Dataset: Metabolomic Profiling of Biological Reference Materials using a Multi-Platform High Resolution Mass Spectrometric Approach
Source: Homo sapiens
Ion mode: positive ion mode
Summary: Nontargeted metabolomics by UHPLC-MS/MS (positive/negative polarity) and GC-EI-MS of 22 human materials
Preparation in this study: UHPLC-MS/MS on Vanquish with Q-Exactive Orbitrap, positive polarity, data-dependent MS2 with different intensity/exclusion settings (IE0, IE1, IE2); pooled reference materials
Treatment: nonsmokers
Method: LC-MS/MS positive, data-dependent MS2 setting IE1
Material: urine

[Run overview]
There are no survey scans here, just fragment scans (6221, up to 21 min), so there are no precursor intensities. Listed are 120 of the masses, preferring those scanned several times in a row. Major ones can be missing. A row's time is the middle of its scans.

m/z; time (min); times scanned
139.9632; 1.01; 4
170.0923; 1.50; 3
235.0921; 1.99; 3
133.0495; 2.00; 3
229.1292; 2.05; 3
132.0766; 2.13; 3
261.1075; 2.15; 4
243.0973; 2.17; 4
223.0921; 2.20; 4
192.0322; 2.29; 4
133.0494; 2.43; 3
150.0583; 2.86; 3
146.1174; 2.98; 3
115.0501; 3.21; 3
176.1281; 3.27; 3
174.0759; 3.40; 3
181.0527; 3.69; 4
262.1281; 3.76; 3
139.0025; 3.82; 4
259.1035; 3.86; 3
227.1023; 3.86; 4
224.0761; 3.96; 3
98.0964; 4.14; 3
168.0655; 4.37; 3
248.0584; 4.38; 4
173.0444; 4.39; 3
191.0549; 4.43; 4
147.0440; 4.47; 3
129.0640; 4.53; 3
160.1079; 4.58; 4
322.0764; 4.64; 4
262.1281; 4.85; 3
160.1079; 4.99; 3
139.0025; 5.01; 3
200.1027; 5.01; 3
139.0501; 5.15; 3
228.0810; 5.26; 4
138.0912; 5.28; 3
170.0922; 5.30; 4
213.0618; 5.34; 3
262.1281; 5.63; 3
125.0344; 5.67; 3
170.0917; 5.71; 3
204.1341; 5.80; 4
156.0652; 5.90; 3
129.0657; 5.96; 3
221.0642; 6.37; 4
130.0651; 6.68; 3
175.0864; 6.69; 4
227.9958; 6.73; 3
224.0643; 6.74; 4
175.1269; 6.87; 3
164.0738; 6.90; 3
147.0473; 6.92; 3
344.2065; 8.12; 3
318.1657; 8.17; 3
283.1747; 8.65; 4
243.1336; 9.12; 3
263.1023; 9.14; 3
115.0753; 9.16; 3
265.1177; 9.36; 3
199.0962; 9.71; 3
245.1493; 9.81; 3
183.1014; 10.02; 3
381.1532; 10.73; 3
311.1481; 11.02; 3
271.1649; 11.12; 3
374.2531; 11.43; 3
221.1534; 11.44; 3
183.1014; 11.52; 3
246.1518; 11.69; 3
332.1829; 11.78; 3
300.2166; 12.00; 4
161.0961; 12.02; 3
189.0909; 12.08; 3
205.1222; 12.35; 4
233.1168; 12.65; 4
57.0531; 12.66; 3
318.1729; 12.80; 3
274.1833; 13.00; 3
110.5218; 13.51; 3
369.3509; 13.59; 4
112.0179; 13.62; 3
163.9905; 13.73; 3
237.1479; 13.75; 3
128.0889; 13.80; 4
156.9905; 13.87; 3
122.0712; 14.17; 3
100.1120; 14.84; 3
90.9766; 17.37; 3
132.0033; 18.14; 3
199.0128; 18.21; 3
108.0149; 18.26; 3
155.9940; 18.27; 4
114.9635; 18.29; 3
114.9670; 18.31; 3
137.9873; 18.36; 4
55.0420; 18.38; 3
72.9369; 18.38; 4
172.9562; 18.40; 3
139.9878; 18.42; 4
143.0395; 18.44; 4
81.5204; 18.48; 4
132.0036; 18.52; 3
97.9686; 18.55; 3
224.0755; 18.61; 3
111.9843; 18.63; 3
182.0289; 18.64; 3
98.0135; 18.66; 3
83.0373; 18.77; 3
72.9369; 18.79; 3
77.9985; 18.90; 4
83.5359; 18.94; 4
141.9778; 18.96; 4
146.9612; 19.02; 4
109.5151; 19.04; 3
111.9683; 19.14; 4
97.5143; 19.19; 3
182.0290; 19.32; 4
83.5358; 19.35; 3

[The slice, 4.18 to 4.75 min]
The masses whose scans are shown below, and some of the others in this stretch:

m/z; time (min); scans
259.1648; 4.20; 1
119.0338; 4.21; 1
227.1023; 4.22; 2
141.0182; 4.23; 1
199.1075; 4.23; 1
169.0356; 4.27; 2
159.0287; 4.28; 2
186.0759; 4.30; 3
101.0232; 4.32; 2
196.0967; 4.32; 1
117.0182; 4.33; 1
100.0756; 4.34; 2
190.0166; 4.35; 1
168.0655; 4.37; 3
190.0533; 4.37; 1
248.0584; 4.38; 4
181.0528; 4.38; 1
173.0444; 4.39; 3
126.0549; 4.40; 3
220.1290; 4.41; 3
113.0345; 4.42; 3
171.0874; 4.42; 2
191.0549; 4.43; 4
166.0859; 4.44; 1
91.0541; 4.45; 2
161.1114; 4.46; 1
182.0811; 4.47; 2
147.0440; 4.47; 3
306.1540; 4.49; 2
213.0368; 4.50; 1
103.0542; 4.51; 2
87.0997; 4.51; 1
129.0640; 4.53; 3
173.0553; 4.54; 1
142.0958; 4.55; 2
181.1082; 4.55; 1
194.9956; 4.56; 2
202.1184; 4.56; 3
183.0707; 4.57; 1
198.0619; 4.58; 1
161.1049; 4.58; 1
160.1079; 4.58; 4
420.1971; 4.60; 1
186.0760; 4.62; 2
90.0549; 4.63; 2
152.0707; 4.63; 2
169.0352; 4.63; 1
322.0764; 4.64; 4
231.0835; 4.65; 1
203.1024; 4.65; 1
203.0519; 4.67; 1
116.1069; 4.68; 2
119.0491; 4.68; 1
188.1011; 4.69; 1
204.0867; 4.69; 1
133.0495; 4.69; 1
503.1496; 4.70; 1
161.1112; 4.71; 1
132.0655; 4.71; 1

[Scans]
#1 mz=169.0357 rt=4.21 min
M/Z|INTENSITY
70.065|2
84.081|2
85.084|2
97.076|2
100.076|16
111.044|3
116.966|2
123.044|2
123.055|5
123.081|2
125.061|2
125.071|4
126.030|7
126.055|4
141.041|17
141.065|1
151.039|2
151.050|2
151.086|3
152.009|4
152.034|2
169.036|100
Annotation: Likely Uric acid, O=c1[nH]c(=O)c2[nH]c(O)nc2[nH]1 (C5H4N4O3, [M+H]+).

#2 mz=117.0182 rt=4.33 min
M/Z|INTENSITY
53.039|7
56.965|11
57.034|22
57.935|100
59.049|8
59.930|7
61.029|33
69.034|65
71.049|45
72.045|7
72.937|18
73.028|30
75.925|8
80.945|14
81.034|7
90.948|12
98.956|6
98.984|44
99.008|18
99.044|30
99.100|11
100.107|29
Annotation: C4H5O4+; most likely C4H4O4 as [M+H]+. No structure assigned.

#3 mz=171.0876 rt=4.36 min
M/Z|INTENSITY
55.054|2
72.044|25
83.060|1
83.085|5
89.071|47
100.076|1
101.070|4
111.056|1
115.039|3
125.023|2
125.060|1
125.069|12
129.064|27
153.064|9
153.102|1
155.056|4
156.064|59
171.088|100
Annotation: Composition C6H11N4O2+; not identified further.
Peak assignments: 171.088 = C6H11N4O2+ precursor; 156.064 = C5H8N4O2+•; 155.056 = C5H7N4O2+ (CH4 lost); 89.071 = C3H9N2O+ (C3H2N2O lost); 72.044 = C3H6NO+ (C3H5N3O lost)

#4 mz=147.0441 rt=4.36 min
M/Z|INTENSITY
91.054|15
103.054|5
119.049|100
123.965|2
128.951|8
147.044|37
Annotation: Composition C9H7O2+; not identified further. May be an in-source fragment.
Peak assignments: 147.044 = C9H7O2+ precursor; 119.049 = C8H7O+ (CO lost); 103.054 = C8H7+ (CO2 lost); 91.054 = C7H7+ (C2O2 lost)

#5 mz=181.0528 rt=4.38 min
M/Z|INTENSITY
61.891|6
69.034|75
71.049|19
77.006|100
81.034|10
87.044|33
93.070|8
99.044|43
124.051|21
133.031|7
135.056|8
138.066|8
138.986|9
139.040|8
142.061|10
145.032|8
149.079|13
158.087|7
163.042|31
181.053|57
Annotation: Tentative composition C6H13O4S+.
Peak assignments: 181.053 = C6H13O4S+ precursor; 163.042 = C6H11O3S+ (H2O lost); 145.032 = C6H9O2S+ (2 H2O lost); 133.031 = C5H9O2S+ (CH4O2 lost); 99.044 = C5H7O2+; 87.044 = C4H7O2+ (C2H6O2S lost); 81.034 = C5H5O+; 77.006 = C2H5OS+; 71.049 = C4H7O+; 69.034 = C4H5O+

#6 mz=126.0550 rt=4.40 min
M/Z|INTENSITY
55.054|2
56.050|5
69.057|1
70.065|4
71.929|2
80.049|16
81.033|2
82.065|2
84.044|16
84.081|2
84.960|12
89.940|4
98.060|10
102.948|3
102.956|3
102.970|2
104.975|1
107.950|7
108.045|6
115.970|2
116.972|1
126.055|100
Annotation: Composition C6H8NO2+; not identified further.
Peak assignments: 126.055 = C6H8NO2+ precursor; 108.045 = C6H6NO+ (H2O lost); 98.060 = C5H8NO+ (CO lost); 84.044 = C4H6NO+ (C2H2O lost); 82.065 = C5H8N+ (CO2 lost); 81.033 = C5H5O+ (CH3NO lost); 80.049 = C5H6N+ (CH2O2 lost); 70.065 = C4H8N+ (C2O2 lost); 56.050 = C3H6N+ (C3H2O2 lost); 55.054 = C4H7+ (C2HNO2 lost)

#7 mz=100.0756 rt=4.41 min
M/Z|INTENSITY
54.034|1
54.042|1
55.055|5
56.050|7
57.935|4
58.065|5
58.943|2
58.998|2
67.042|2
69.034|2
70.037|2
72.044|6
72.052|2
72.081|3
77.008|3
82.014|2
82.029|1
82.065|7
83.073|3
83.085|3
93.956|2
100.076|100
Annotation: Composition C5H10NO+; not identified further.
Peak assignments: 100.076 = C5H10NO+ precursor; 82.065 = C5H8N+ (H2O lost); 72.081 = C4H10N+ (CO lost); 72.044 = C3H6NO+ (C2H4 lost); 69.034 = C4H5O+ (CH5N lost); 58.065 = C3H8N+ (C2H2O lost); 56.050 = C3H6N+ (C2H4O lost); 55.055 = C4H7+ (CH3NO lost); 54.034 = C3H4N+ (C2H6O lost)

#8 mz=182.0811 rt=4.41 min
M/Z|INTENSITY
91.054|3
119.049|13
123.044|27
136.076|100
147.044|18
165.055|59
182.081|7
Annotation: [M+H]+ of Tyrosine (C9H11NO3); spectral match. NC(Cc1ccc(O)cc1)C(=O)O. (Organic acids and derivatives / Carboxylic acids and derivatives).
Peak assignments: 182.081 = C9H12NO3+ precursor; 165.055 = C9H9O3+ (NH3 lost); 147.044 = C9H7O2+ (H2O + NH3 lost); 136.076 = C8H10NO+ (CH2O2 lost); 123.044 = C7H7O2+ (C2H5NO lost); 119.049 = C8H7O+ (CH5NO2 lost); 91.054 = C7H7+ (C2H5NO3 lost)

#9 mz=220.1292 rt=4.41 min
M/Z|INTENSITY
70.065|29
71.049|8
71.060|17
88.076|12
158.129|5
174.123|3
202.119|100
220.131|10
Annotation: C8H18N3O4+; most likely C8H17N3O4 as [M+H]+. No structure assigned. Class: Carboxylic acids and derivatives.
Peak assignments: 220.131 = C8H18N3O4+ precursor; 202.119 = C8H16N3O3+ (H2O lost); 158.129 = C7H16N3O+ (CH2O3 lost); 88.076 = C4H10NO+; 71.060 = C3H7N2+; 71.049 = C4H7O+; 70.065 = C4H8N+

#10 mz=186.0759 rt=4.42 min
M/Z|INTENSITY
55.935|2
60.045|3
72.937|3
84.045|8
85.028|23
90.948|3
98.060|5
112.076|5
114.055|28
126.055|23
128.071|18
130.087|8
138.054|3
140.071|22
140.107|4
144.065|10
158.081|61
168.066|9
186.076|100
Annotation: Composition C8H12NO4+; not identified further.
Peak assignments: 186.076 = C8H12NO4+ precursor; 168.066 = C8H10NO3+ (H2O lost); 158.081 = C7H12NO3+ (CO lost); 144.065 = C6H10NO3+ (C2H2O lost); 140.071 = C7H10NO2+ (CH2O2 lost); 138.054 = C7H8NO2+ (CH4O2 lost); 130.087 = C6H12NO2+ (C2O2 lost); 128.071 = C6H10NO2+ (C2H2O2 lost); 126.055 = C6H8NO2+ (C2H4O2 lost); 114.055 = C5H8NO2+ (C3H4O2 lost); 112.076 = C6H10NO+ (C2H2O3 lost); 98.060 = C5H8NO+ (C3H4O3 lost); 85.028 = C4H5O2+; 84.045 = C4H6NO+; 60.045 = C2H6NO+

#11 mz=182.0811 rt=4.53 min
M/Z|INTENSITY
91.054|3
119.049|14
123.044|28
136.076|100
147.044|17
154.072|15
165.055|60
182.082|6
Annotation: Level 2: Tyrosine | C9H11NO3 | [M+H]+ | NC(Cc1ccc(O)cc1)C(=O)O. Class: Organic acids and derivatives / Carboxylic acids and derivatives.
Peak assignments: 182.082 = C9H12NO3+ precursor; 165.055 = C9H9O3+ (NH3 lost); 147.044 = C9H7O2+ (H2O + NH3 lost); 136.076 = C8H10NO+ (CH2O2 lost); 123.044 = C7H7O2+ (C2H5NO lost); 119.049 = C8H7O+ (CH5NO2 lost); 91.054 = C7H7+ (C2H5NO3 lost)

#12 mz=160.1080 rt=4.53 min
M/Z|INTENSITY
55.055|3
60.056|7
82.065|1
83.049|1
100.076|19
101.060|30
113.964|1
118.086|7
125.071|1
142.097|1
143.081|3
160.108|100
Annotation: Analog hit: 4-guanidinobutanoic acid | NC(N)=NCCCC(=O)O | [M+H]+ | delta +14.0157 | +CH2. Formula C6H13N3O2, [M+H]+. The scaffold is a hypothesis.
Peak assignments: 160.108 = C6H14N3O2+ precursor; 143.081 = C6H11N2O2+ (NH3 lost); 142.097 = C6H12N3O+ (H2O lost); 125.071 = C6H9N2O+ (H2O + NH3 lost); 118.086 = C5H12NO2+ (CH2N2 lost); 101.060 = C5H9O2+ (CH5N3 lost); 100.076 = C5H10NO+ (CH4N2O lost); 83.049 = C5H7O+ (CH7N3O lost); 82.065 = C5H8N+ (CH6N2O2 lost); 55.055 = C4H7+

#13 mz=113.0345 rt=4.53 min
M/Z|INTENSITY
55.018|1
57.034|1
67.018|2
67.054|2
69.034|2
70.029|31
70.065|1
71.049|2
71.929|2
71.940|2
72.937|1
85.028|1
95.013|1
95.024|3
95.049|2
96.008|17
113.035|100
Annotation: Neutral formula C4H4N2O2 ([M+H]+); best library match Uracil, SMILES O=c1cc[nH]c(=O)[nH]1. Regioisomers cannot be ruled out by MS2. (Organoheterocyclic compounds / Diazines).
Peak assignments: 113.035 = C4H5N2O2+ precursor; 96.008 = C4H2NO2+ (NH3 lost); 95.024 = C4H3N2O+ (H2O lost); 70.029 = C3H4NO+ (HNCO lost)

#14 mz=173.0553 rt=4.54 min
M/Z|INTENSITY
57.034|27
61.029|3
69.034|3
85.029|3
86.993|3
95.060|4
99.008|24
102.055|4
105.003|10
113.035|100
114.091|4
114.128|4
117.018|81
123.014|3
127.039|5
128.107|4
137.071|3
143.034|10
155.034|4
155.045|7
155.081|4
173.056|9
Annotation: Composition C6H9N2O4+; not identified further.
Peak assignments: 173.056 = C6H9N2O4+ precursor; 155.045 = C6H7N2O3+ (H2O lost); 117.018 = C4H5O4+ (C2H4N2 lost); 113.035 = C4H5N2O2+ (C2H4O2 lost); 99.008 = C4H3O3+ (C2H6N2O lost); 57.034 = C3H5O+

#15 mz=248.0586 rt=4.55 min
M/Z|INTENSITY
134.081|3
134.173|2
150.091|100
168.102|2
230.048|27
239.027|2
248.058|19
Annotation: C9H14NO5S+; most likely C9H13NO5S as [M+H]+. No structure assigned. Class: Organic sulfuric acids and derivatives.
Peak assignments: 248.058 = C9H14NO5S+ precursor; 230.048 = C9H12NO4S+ (H2O lost); 150.091 = C9H12NO+ (H2O4S lost)
Structure candidates for C9H13NO5S [M+H]+, most likely first: Phenylephrine 3-O-sulfate, CNCC(O)c1cccc(OS(=O)(=O)O)c1 0.15; something else 0.85

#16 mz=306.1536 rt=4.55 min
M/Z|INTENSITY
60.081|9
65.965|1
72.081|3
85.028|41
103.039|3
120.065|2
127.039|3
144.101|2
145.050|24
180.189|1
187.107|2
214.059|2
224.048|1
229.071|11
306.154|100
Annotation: Probably CAR 6:1;O3, C13H23NO7, as [M+H]+.
Peak assignments: 306.154 = C13H24NO7+ precursor; 229.071 = C10H13O6+; 145.050 = C6H9O4+; 144.101 = C7H14NO2+; 127.039 = C6H7O3+; 120.065 = C4H10NO3+; 103.039 = C4H7O3+; 85.028 = C4H5O2+; 72.081 = C4H10N+; 60.081 = C3H10N+

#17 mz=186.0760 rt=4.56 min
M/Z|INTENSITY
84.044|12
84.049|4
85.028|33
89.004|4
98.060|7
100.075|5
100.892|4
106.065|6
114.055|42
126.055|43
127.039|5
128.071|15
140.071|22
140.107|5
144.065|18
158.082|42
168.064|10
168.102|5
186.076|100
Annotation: Composition C8H12NO4+; not identified further.
Peak assignments: 186.076 = C8H12NO4+ precursor; 168.064 = C8H10NO3+ (H2O lost); 158.082 = C7H12NO3+ (CO lost); 144.065 = C6H10NO3+ (C2H2O lost); 140.071 = C7H10NO2+ (CH2O2 lost); 128.071 = C6H10NO2+ (C2H2O2 lost); 127.039 = C6H7O3+ (C2H5NO lost); 126.055 = C6H8NO2+ (C2H4O2 lost); 114.055 = C5H8NO2+ (C3H4O2 lost); 106.065 = C7H8N+ (CH4O4 lost); 100.075 = C5H10NO+ (C3H2O3 lost); 98.060 = C5H8NO+ (C3H4O3 lost); 85.028 = C4H5O2+; 84.044 = C4H6NO+

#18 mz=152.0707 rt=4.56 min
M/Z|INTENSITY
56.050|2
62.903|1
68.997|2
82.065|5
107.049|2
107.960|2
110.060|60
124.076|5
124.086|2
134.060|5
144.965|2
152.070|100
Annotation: Composition C8H10NO2+; not identified further.
Peak assignments: 152.070 = C8H10NO2+ precursor; 134.060 = C8H8NO+ (H2O lost); 124.076 = C7H10NO+ (CO lost); 110.060 = C6H8NO+ (C2H2O lost); 82.065 = C5H8N+ (C3H2O2 lost)

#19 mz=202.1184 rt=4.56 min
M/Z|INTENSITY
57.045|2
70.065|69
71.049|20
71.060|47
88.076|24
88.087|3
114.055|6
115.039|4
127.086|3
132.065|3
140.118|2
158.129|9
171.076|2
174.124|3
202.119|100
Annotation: [M+H]+ of C8H15N3O3. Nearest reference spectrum 2-Oxo-5-(3,3-dimethylguanidine-1-yl)pentanoic acid, CN(C)C(=N)NCCCC(=O)C(=O)O; the fit is partial, so an isomer is as likely.
Peak assignments: 202.119 = C8H16N3O3+ precursor; 174.124 = C7H16N3O2+ (CO lost); 158.129 = C7H16N3O+ (CO2 lost); 140.118 = C7H14N3+ (CH2O3 lost); 115.039 = C5H7O3+ (C3H9N3 lost); 114.055 = C5H8NO2+ (C3H8N2O lost); 88.087 = C3H10N3+; 71.060 = C3H7N2+; 70.065 = C4H8N+

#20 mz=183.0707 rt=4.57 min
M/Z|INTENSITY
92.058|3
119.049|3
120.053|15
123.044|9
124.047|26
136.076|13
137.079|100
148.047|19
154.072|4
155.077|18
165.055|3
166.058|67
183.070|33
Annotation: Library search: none. No confident formula. Losses from the precursor: CO to 155.077. Small ions: 136.076 C8H10NO+.

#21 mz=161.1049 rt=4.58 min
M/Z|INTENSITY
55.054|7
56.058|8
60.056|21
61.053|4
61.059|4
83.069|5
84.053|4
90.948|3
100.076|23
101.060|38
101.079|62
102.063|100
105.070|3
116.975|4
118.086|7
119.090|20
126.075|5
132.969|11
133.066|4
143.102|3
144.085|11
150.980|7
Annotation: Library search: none. No confident formula. Small ions: 118.086 C5H12NO2+, 101.060 C5H9O2+, 100.076 C5H10NO+, 55.054 C4H7+.

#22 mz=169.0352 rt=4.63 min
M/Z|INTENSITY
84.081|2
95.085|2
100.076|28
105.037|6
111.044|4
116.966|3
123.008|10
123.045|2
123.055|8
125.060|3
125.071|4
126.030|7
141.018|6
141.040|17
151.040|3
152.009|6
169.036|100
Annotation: Composition C5H5N4O3+; not identified further.

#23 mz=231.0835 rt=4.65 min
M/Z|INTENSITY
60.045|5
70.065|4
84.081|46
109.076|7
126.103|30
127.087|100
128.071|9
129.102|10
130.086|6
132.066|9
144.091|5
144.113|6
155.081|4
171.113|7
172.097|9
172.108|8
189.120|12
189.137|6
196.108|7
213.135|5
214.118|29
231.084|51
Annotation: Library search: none. No confident formula. Small ions: 128.071 C6H10NO2+, 127.087 C6H11N2O+, 109.076 C6H9N2+, 84.081 C5H10N+. Possible markers: 84.081 (lysine or pipecolate immonium).

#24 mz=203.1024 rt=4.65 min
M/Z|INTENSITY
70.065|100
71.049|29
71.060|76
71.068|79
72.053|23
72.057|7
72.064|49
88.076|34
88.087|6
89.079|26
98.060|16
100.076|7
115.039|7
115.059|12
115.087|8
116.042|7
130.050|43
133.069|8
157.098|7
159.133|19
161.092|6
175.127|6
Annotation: C8H15N2O4+; most likely C8H14N2O4 as [M+H]+. No structure assigned. Class: Carboxylic acids and derivatives.
Peak assignments: 161.092 = C6H13N2O3+ (C2H2O lost); 130.050 = C5H8NO3+ (C3H7NO lost); 115.087 = C5H11N2O+ (C3H4O3 lost); 115.039 = C5H7O3+ (C3H8N2O lost); 100.076 = C5H10NO+; 98.060 = C5H8NO+; 88.076 = C4H10NO+; 71.060 = C3H7N2+; 71.049 = C4H7O+; 70.065 = C4H8N+

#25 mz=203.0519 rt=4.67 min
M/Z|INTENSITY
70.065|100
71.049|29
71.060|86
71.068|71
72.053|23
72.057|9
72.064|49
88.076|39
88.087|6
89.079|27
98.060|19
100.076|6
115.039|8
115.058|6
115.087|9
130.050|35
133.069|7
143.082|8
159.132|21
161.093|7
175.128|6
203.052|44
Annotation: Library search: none. No confident formula. Small ions: 130.050 C5H8NO3+, 71.060 C3H7N2+, 71.049 C4H7O+.

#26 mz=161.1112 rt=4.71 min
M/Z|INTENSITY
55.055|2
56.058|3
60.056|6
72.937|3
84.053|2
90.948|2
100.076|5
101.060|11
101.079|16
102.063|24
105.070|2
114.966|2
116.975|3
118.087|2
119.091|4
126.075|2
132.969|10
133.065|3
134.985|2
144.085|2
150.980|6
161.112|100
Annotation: Composition C6H14N3O2+; not identified further. What was isolated is the M+1 isotope of that ion.

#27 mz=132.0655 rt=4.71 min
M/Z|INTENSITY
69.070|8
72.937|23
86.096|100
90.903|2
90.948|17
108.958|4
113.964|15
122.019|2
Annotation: Composition C5H10NO3+; not identified further. Much of the strong signal is not assigned to this ion.

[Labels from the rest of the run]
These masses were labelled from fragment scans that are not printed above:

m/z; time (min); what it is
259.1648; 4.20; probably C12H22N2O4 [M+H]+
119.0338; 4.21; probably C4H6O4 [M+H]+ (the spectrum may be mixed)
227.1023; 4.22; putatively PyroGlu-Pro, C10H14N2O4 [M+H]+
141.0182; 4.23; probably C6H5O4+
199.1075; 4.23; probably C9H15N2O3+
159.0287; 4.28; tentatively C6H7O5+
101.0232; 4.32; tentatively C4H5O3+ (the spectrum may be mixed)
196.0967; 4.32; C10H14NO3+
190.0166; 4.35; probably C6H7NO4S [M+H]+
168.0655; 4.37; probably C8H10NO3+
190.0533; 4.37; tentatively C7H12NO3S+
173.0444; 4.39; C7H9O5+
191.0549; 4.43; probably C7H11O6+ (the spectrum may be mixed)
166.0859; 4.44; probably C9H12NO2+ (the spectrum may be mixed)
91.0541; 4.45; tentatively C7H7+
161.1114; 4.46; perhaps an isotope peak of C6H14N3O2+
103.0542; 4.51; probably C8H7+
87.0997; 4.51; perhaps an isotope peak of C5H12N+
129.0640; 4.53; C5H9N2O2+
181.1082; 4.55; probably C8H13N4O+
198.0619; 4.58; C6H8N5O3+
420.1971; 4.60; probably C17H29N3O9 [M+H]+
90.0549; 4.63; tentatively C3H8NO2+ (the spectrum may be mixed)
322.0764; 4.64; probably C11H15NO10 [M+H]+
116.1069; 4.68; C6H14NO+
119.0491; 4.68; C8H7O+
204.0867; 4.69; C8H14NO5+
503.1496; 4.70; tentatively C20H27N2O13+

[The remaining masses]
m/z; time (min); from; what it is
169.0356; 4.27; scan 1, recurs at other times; likely Uric acid, C5H4N4O3 [M+H]+ (perhaps background, or a peak's tail)
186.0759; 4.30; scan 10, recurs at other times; C8H12NO4+ (perhaps background, or a peak's tail)
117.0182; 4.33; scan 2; probably C4H4O4 [M+H]+
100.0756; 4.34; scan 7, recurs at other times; C5H10NO+ (perhaps background, or a peak's tail)
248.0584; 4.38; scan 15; probably C9H13NO5S [M+H]+
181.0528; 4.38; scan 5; tentatively C6H13O4S+
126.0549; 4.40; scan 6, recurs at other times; C6H8NO2+ (perhaps background, or a peak's tail)
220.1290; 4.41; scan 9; probably C8H17N3O4 [M+H]+
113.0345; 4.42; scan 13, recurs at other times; putatively Uracil, C4H4N2O2 [M+H]+ (perhaps background, or a peak's tail)
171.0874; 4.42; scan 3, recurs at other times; C6H11N4O2+ (perhaps background, or a peak's tail)
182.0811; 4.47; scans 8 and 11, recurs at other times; putatively Tyrosine, C9H11NO3 [M+H]+ (perhaps background, or a peak's tail)
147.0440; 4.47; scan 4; C9H7O2+
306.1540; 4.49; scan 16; likely CAR 6:1;O3, C13H23NO7 [M+H]+
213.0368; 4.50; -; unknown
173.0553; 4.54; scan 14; C6H9N2O4+
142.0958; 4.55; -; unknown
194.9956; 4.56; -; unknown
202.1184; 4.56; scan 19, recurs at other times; tentatively 2-Oxo-5-(3,3-dimethylguanidine-1-yl)pentanoic acid or an isomer, C8H15N3O3 [M+H]+ (perhaps background, or a peak's tail)
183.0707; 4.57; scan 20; unknown
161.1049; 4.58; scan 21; unknown
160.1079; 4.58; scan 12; probably C6H13N3O2 [M+H]+
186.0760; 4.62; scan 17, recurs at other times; C8H12NO4+ (perhaps background, or a peak's tail)
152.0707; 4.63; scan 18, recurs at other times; C8H10NO2+ (perhaps background, or a peak's tail)
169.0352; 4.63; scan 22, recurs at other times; probably C5H5N4O3+ (perhaps background, or a peak's tail)
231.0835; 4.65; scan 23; unknown
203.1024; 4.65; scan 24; probably C8H14N2O4 [M+H]+
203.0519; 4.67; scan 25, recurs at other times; unknown (perhaps background, or a peak's tail)
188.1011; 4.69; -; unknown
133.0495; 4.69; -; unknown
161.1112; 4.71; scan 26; perhaps an isotope peak of C6H14N3O2+
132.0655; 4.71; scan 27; probably C5H10NO3+ (the spectrum may be mixed)